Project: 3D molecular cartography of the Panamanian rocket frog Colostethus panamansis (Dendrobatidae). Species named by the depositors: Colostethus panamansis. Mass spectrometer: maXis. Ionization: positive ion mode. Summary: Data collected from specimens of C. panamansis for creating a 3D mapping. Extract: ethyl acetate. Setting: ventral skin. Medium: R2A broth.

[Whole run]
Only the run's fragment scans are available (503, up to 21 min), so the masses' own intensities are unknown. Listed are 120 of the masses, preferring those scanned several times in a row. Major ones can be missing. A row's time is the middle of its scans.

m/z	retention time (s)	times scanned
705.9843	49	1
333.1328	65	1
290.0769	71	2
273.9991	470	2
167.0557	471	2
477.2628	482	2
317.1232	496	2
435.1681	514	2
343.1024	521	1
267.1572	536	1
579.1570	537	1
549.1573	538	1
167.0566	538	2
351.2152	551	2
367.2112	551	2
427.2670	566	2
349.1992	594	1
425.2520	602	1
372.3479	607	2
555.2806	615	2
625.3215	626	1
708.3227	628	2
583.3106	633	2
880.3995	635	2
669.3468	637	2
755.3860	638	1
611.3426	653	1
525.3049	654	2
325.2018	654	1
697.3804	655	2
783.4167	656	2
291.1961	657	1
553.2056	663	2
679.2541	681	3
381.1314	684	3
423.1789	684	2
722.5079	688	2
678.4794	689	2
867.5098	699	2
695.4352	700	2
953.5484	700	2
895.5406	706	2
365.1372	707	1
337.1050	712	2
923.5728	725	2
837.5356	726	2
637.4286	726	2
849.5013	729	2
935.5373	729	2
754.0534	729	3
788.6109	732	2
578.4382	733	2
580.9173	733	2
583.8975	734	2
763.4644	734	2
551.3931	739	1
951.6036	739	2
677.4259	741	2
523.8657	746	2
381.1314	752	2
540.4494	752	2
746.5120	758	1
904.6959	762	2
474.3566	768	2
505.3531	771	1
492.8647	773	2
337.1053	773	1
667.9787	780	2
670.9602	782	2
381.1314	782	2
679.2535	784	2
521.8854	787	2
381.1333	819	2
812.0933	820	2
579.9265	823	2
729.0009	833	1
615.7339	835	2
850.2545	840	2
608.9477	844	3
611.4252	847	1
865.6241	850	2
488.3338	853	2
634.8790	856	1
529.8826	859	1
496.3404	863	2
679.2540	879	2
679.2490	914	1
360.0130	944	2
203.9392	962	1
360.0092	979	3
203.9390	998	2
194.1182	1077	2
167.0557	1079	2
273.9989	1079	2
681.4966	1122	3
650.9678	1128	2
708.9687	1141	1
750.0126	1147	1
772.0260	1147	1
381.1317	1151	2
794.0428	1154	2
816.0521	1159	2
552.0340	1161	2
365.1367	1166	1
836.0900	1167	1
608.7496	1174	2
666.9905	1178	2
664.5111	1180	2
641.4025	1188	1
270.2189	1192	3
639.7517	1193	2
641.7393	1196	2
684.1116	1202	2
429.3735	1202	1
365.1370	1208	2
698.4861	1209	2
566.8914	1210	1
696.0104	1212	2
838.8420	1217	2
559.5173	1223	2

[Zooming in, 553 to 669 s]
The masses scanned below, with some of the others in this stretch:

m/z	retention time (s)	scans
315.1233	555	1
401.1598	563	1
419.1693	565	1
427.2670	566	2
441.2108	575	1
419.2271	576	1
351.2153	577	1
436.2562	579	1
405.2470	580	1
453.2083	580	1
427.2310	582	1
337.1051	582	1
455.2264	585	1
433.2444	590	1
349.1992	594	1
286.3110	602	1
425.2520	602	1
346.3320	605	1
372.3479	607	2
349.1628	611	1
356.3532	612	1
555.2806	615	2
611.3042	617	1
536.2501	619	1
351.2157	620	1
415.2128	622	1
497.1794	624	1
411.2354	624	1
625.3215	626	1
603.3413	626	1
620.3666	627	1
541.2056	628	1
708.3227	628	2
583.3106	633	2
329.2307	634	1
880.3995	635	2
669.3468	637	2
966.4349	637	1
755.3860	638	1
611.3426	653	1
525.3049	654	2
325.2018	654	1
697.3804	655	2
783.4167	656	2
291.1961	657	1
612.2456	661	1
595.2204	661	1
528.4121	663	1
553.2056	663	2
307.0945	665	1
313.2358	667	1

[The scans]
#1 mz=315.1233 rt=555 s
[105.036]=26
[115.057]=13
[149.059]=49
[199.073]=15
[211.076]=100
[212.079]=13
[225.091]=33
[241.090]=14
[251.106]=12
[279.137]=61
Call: [M+H]+ of C18H18O5; a weak lead is Diethylene glycol dibenzoate, O=C(OCCOCCOC(=O)c1ccccc1)c1ccccc1 or something close to it. A better scan would help confirm this.
Candidates for C18H18O5 [M+H]+, with the chance of each: Diethylene glycol dibenzoate, O=C(OCCOCCOC(=O)c1ccccc1)c1ccccc1, p=0.33; other, p=0.67
Fragment ions: 251.106: C17H15O2+ (loss of CH2O2 + H2O); 225.091: C15H13O2+ (loss of C3H6O3); 211.076: C14H11O2+ (loss of C4H8O3); 149.059: C9H9O2+ (loss of C9H10O3)

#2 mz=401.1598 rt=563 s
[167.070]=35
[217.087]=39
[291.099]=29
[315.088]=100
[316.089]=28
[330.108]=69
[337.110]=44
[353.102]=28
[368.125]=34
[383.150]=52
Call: [M+H-H2O]+ of C22H26O8; probably syringaresinol, COc1cc(C2OCC3C(c4cc(OC)c(O)c(OC)c4)OCC23)cc(OC)c1O or a near isomer.
Candidates for C22H26O8 [M+H-H2O]+, with the chance of each: syringaresinol, COc1cc(C2OCC3C(c4cc(OC)c(O)c(OC)c4)OCC23)cc(OC)c1O, p=0.26; other, p=0.74
Fragment ions: 383.150: C22H23O6+ (loss of H2O); 353.102: C20H17O6+; 337.110: C20H17O5+; 315.088: C17H15O6+ (loss of C5H10O); 291.099: C19H15O3+; 217.087: C13H13O3+ (loss of C9H12O4); 167.070: C9H11O3+

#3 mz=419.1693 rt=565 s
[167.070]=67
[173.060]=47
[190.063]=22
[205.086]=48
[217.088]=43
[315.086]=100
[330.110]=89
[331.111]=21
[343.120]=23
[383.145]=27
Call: [M+H]+ of C22H26O8; probably syringaresinol, COc1cc(C2OCC3C(c4cc(OC)c(O)c(OC)c4)OCC23)cc(OC)c1O or a near isomer.
Candidates for C22H26O8 [M+H]+, with the chance of each: syringaresinol, COc1cc(C2OCC3C(c4cc(OC)c(O)c(OC)c4)OCC23)cc(OC)c1O, p=0.32; other, p=0.68
Fragment ions: 383.145: C22H23O6+ (loss of 2 H2O); 343.120: C19H19O6+ (loss of C3H8O2); 315.086: C17H15O6+ (loss of C5H12O2); 217.088: C13H13O3+; 205.086: C12H13O3+; 173.060: C11H9O2+; 167.070: C9H11O3+

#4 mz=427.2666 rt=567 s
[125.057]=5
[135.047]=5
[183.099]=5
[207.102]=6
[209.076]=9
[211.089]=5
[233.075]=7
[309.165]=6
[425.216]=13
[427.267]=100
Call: Unknown.

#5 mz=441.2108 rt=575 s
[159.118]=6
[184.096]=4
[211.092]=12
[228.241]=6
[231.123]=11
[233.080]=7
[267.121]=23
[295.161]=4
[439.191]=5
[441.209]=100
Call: The ion is C20H34NaO9+. Another ion of the same compound would help confirm this.

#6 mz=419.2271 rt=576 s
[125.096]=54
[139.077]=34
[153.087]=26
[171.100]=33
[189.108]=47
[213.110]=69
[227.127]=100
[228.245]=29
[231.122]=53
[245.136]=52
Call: Ion formula probably C20H35O9+.
Fragment ions: 245.136: C12H21O5+ (loss of C8H14O4); 231.122: C11H19O5+ (loss of C9H16O4); 227.127: C12H19O4+ (loss of C8H16O5); 213.110: C11H17O4+; 171.100: C9H15O3+; 139.077: C8H11O2+; 125.096: C8H13O+

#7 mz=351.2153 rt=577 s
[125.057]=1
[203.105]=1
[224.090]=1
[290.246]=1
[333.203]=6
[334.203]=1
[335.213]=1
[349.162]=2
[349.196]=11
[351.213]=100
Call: Losses from the precursor: H2O to 333.203.

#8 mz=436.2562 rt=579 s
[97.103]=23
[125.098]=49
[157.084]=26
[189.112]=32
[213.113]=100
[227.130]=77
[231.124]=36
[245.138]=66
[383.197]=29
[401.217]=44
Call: The ion is C20H38NO9+. Class: Glycerolipids.
Fragment ions: 401.217: C20H33O8+ (loss of H2O + NH3); 245.138: C12H21O5+ (loss of C8H17NO4); 231.124: C11H19O5+; 213.113: C11H17O4+; 189.112: C9H17O4+; 157.084: C8H13O3+; 125.098: C8H13O+; 97.103: C7H13+

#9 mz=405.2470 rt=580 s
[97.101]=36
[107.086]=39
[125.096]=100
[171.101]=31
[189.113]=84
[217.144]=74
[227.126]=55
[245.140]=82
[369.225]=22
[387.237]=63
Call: Ion formula probably C20H37O8+.
Fragment ions: 387.237: C20H35O7+ (loss of H2O); 369.225: C20H33O6+ (loss of 2 H2O); 245.140: C12H21O5+ (loss of C8H16O3); 227.126: C12H19O4+ (loss of C8H18O4); 217.144: C11H21O4+ (loss of C9H16O4); 189.113: C9H17O4+; 171.101: C9H15O3+; 125.096: C8H13O+; 107.086: C8H11+; 97.101: C7H13+

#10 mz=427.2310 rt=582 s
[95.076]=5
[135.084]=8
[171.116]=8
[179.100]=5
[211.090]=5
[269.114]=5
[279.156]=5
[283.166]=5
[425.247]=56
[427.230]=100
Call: The ion is C20H36NaO8+. Another ion of the same compound would help confirm this.

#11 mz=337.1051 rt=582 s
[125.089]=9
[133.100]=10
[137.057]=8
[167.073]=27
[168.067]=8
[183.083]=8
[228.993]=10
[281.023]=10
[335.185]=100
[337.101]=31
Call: Ion formula probably C18H18NaO5+. Another ion of the same compound would help confirm this. Some main peaks are unassigned, so the spectrum may be mixed.

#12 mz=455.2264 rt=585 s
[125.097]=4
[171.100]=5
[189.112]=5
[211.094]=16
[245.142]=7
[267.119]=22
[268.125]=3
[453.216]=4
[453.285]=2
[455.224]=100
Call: Ion formula probably C21H36NaO9+.
Fragment ions: 455.224: C21H36NaO9+ (precursor); 267.119: C12H20NaO5+ (loss of C9H16O4); 211.094: C9H16NaO4+; 189.112: C9H17O4+; 125.097: C8H13O+

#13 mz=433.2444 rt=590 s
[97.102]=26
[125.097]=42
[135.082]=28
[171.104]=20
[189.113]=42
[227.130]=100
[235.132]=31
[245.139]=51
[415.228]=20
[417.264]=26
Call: Ion formula probably C21H37O9+.
Fragment ions: 415.228: C21H35O8+ (loss of H2O); 245.139: C12H21O5+ (loss of C9H16O4); 235.132: C14H19O3+; 227.130: C12H19O4+; 189.113: C9H17O4+; 135.082: C9H11O+; 125.097: C8H13O+; 97.102: C7H13+

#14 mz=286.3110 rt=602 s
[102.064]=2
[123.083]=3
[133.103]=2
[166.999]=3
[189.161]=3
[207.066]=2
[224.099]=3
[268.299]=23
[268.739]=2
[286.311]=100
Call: Ion formula probably C18H40NO+.
Fragment ions: 286.311: C18H40NO+ (precursor); 268.299: C18H38N+ (loss of H2O)

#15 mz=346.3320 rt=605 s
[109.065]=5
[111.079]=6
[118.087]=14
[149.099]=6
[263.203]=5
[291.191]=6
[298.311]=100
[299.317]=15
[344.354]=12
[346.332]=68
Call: Ion formula probably C20H44NO3+.
Candidates, with the chance of each: Glycol stearate, CCCCCCCCCCCCCCCCCC(=O)OCCO as [M+NH4]+, p=0.07; N,N-bis(hydroxymethyl)octadecan-1-amine oxide, CCCCCCCCCCCCCCCCCC[N+]([O-])(CO)CO as [M+H]+, p=0.04; N,N-bis(2-hydroxyethyl)hexadecan-1-amine oxide, CCCCCCCCCCCCCCCC[N+]([O-])(CCO)CCO as [M+H]+, p=0.03; other, p=0.86
Fragment ions: 346.332: C20H44NO3+ (precursor); 298.311: C19H40NO+ (loss of CH4O2); 118.087: C5H12NO2+; 111.079: C7H11O+; 109.065: C7H9O+

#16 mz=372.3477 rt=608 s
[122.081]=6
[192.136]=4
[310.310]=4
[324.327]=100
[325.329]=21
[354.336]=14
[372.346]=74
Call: [M+H]+ of C22H45NO3; a weak lead is N,N-bis(2-hydroxyethyl)octadec-9-en-1-amine oxide, CCCCCCCCC=CCCCCCCCC[N+]([O-])(CCO)CCO or something close to it.
Fragment ions: 372.346: C22H46NO3+ (precursor); 354.336: C22H44NO2+ (loss of H2O); 324.327: C21H42NO+ (loss of CH4O2); 310.310: C20H40NO+ (loss of C2H6O2); 122.081: C4H12NO3+

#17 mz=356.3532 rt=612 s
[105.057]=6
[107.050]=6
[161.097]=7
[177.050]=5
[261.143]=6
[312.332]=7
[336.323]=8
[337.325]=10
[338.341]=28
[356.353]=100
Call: Ion formula probably C22H46NO2+.

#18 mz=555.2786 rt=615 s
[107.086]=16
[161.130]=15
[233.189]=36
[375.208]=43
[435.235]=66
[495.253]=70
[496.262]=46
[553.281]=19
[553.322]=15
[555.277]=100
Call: Losses from the precursor: C2H4O2 to 495.253. By mass alone: 107.086 C8H11+.

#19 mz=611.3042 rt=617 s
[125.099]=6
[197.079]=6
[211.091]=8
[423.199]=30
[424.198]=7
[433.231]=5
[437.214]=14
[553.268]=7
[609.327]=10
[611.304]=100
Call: Ion formula probably C29H48NaO12+.

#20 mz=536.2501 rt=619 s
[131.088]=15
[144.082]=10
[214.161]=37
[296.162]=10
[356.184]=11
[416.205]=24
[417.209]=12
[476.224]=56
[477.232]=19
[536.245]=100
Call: Losses from the precursor: C2H4O2 to 476.224, C6H12O6 to 356.184.

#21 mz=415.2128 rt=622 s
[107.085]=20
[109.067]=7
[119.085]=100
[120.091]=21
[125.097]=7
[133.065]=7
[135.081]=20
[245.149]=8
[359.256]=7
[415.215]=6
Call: Ion formula probably C24H31O6+. A better scan would help confirm this.
Fragment ions: 415.215: C24H31O6+ (precursor); 135.081: C9H11O+; 133.065: C9H9O+; 125.097: C8H13O+; 119.085: C9H11+; 109.067: C7H9O+; 107.085: C8H11+

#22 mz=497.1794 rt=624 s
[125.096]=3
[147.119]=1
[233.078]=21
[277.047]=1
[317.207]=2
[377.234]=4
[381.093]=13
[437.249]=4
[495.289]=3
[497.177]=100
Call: Likely formula C25H30O9 ([M+Na]+, ion C25H30NaO9+). Class: Benzene and substituted derivatives. A better scan would help confirm this.
Fragment ions: 497.177: C25H30NaO9+ (precursor); 381.093: C19H18NaO7+ (loss of C6H12O2); 277.047: C15H10NaO4+; 233.078: C11H14NaO4+; 125.096: C8H13O+

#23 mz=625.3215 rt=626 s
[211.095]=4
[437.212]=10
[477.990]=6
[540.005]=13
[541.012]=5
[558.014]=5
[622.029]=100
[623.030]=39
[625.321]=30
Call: Ion formula probably C30H50NaO12+. Another ion of the same compound would help confirm this. Some main peaks are unassigned, so the spectrum may be mixed.

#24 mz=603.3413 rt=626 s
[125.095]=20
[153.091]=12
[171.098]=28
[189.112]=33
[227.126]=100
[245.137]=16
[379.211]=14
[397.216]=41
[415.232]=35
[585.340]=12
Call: Ion formula probably C30H51O12+.
Fragment ions: 415.232: C21H35O8+ (loss of C9H16O4); 379.211: C21H31O6+; 245.137: C12H21O5+; 227.126: C12H19O4+; 189.112: C9H17O4+; 153.091: C9H13O2+; 125.095: C8H13O+

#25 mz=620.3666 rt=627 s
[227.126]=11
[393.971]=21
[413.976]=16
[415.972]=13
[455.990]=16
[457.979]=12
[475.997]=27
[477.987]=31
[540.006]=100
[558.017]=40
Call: Ion formula probably C30H54NO12+. Another ion of the same compound would help confirm this. Some main peaks are unassigned, so the spectrum may be mixed.

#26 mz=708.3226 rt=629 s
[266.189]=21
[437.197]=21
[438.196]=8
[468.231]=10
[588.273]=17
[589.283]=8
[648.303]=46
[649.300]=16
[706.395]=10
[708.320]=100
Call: Losses from the precursor: C2H4O2 to 648.303.

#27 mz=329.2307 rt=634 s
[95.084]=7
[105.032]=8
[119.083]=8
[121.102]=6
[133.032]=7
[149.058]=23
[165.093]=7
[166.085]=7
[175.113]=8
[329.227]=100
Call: By mass alone: 121.102 C9H13+.

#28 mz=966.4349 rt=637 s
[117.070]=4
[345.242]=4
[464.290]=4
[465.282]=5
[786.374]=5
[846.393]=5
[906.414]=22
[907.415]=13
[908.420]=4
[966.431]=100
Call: Losses from the precursor: C2H4O2 to 906.414, C6H12O6 to 786.374.

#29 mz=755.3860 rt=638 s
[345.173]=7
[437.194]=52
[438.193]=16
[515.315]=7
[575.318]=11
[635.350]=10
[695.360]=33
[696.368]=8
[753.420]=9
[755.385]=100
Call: Losses from the precursor: C2H4O2 to 695.360, C6H12O6 to 575.318.

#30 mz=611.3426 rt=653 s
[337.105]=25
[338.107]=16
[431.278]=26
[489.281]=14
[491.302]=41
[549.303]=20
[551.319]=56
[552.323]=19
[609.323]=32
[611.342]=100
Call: Losses from the precursor: C2H4O2 to 551.319, C6H12O6 to 431.278.

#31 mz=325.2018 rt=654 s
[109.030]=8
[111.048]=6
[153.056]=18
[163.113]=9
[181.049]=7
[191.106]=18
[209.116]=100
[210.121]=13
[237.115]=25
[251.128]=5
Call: Likely formula C18H28O5 ([M+H]+, ion C18H29O5+).
Fragment ions: 251.128: C14H19O4+ (loss of C4H10O); 237.115: C13H17O4+ (loss of C5H12O); 209.116: C12H17O3+ (loss of C6H12O2); 191.106: C12H15O2+ (loss of C6H14O3); 181.049: C9H9O4+ (loss of C9H20O); 163.113: C11H15O+ (loss of C7H14O4); 153.056: C8H9O3+ (loss of C10H20O2); 109.030: C6H5O2+

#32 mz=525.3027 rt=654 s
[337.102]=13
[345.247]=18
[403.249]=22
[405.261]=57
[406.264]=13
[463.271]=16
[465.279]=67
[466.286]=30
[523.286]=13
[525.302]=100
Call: Losses from the precursor: C2H4O2 to 465.279.

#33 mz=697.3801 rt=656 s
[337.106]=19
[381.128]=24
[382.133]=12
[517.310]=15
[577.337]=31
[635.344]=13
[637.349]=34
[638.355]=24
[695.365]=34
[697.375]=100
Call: Unknown.

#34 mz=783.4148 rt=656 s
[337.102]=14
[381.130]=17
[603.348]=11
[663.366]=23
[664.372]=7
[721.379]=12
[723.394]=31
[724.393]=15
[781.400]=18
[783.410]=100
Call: Losses from the precursor: C2H4O2 to 723.394, C6H12O6 to 603.348.

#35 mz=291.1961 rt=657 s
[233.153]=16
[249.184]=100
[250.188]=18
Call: The ion is C18H27O3+.
Candidates, with the chance of each: COC(=O)CC(O)c1cc(C(C)(C)C)c(O)c(C(C)(C)C)c1 as [M+H-H2O]+, p=0.08; 1-(3,5-ditert-butyl-4-hydroxyphenyl)butane-1,3-dione, CC(=O)CC(=O)c1cc(C(C)(C)C)c(O)c(C(C)(C)C)c1 as [M+H]+, p=0.05; other, p=0.87
Fragment ions: 249.184: C16H25O2+ (loss of C2H2O); 233.153: C15H21O2+ (loss of C3H6O)

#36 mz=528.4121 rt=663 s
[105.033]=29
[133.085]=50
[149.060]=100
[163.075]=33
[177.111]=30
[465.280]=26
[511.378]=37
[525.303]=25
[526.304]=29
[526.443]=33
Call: Ion formula probably C26H58NO9+.

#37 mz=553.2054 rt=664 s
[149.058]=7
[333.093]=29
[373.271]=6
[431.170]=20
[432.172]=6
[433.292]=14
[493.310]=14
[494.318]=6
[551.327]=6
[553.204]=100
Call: Ion formula probably C28H34NaO10+. A better scan would help confirm this.

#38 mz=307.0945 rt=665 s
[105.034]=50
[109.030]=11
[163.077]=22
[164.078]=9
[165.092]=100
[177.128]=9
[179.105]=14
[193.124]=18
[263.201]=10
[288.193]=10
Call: [M+Na]+ of C17H16O4; best candidate, uncertain: CC(COC(=O)c1ccccc1)OC(=O)c1ccccc1. A better scan would help confirm this.
Candidates for C17H16O4 [M+Na]+, with the chance of each: CC(COC(=O)c1ccccc1)OC(=O)c1ccccc1, p=0.68; other, p=0.32
Fragment ions: 165.092: C10H13O2+ (loss of C7H3NaO2); 163.077: C10H11O2+ (loss of C7H5NaO2); 109.030: C6H5O2+ (loss of C11H11NaO2); 105.034: C7H5O+

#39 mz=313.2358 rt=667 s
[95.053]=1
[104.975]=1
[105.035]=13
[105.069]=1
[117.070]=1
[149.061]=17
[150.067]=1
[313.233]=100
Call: Candidate ion formulas, none certain: C18H33O4+ 0.43.

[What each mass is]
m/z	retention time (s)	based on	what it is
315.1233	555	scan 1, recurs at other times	tentatively Diethylene glycol dibenzoate or an isomer, C18H18O5 [M+H]+, usually a lab contaminant (perhaps background, or a peak's tail)
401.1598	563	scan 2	likely syringaresinol or an isomer, C22H26O8 [M+H-H2O]+
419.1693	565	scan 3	likely syringaresinol or an isomer, C22H26O8 [M+H]+
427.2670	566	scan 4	not assigned
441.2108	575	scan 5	probably C20H34NaO9+
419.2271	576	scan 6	tentatively C20H35O9+
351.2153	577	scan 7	not assigned
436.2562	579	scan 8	C20H38NO9+
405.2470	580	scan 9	tentatively C20H37O8+
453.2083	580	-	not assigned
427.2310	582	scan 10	probably C20H36NaO8+
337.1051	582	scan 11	tentatively C18H18NaO5+ (the spectrum may be mixed)
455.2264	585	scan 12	tentatively C21H36NaO9+
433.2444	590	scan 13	tentatively C21H37O9+
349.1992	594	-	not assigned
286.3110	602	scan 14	tentatively C18H40NO+
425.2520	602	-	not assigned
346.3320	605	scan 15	tentatively C20H44NO3+
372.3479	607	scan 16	tentatively N,N-bis(2-hydroxyethyl)octadec-9-en-1-amine oxide or an isomer, C22H45NO3 [M+H]+, usually a lab contaminant
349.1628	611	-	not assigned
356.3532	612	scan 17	tentatively C22H46NO2+
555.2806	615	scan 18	not assigned
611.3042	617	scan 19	tentatively C29H48NaO12+
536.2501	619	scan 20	not assigned
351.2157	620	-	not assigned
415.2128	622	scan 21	tentatively C24H31O6+
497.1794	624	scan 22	probably C25H30O9 [M+Na]+
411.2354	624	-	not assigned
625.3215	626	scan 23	tentatively C30H50NaO12+ (the spectrum may be mixed)
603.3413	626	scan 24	tentatively C30H51O12+
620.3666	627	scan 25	tentatively C30H54NO12+ (the spectrum may be mixed)
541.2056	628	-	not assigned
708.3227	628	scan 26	not assigned
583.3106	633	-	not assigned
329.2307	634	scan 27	not assigned
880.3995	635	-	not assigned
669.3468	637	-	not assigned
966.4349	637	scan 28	not assigned
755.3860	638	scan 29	not assigned
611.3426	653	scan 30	not assigned
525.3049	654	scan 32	not assigned
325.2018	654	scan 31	probably C18H28O5 [M+H]+
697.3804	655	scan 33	not assigned
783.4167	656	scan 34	not assigned
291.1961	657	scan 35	C18H27O3+
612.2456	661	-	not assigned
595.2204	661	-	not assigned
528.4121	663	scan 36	tentatively C26H58NO9+
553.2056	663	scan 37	tentatively C28H34NaO10+
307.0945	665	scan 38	tentatively CC(COC(=O)c1ccccc1)OC(=O)c1ccccc1, C17H16O4 [M+Na]+, usually a lab contaminant
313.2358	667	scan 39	not assigned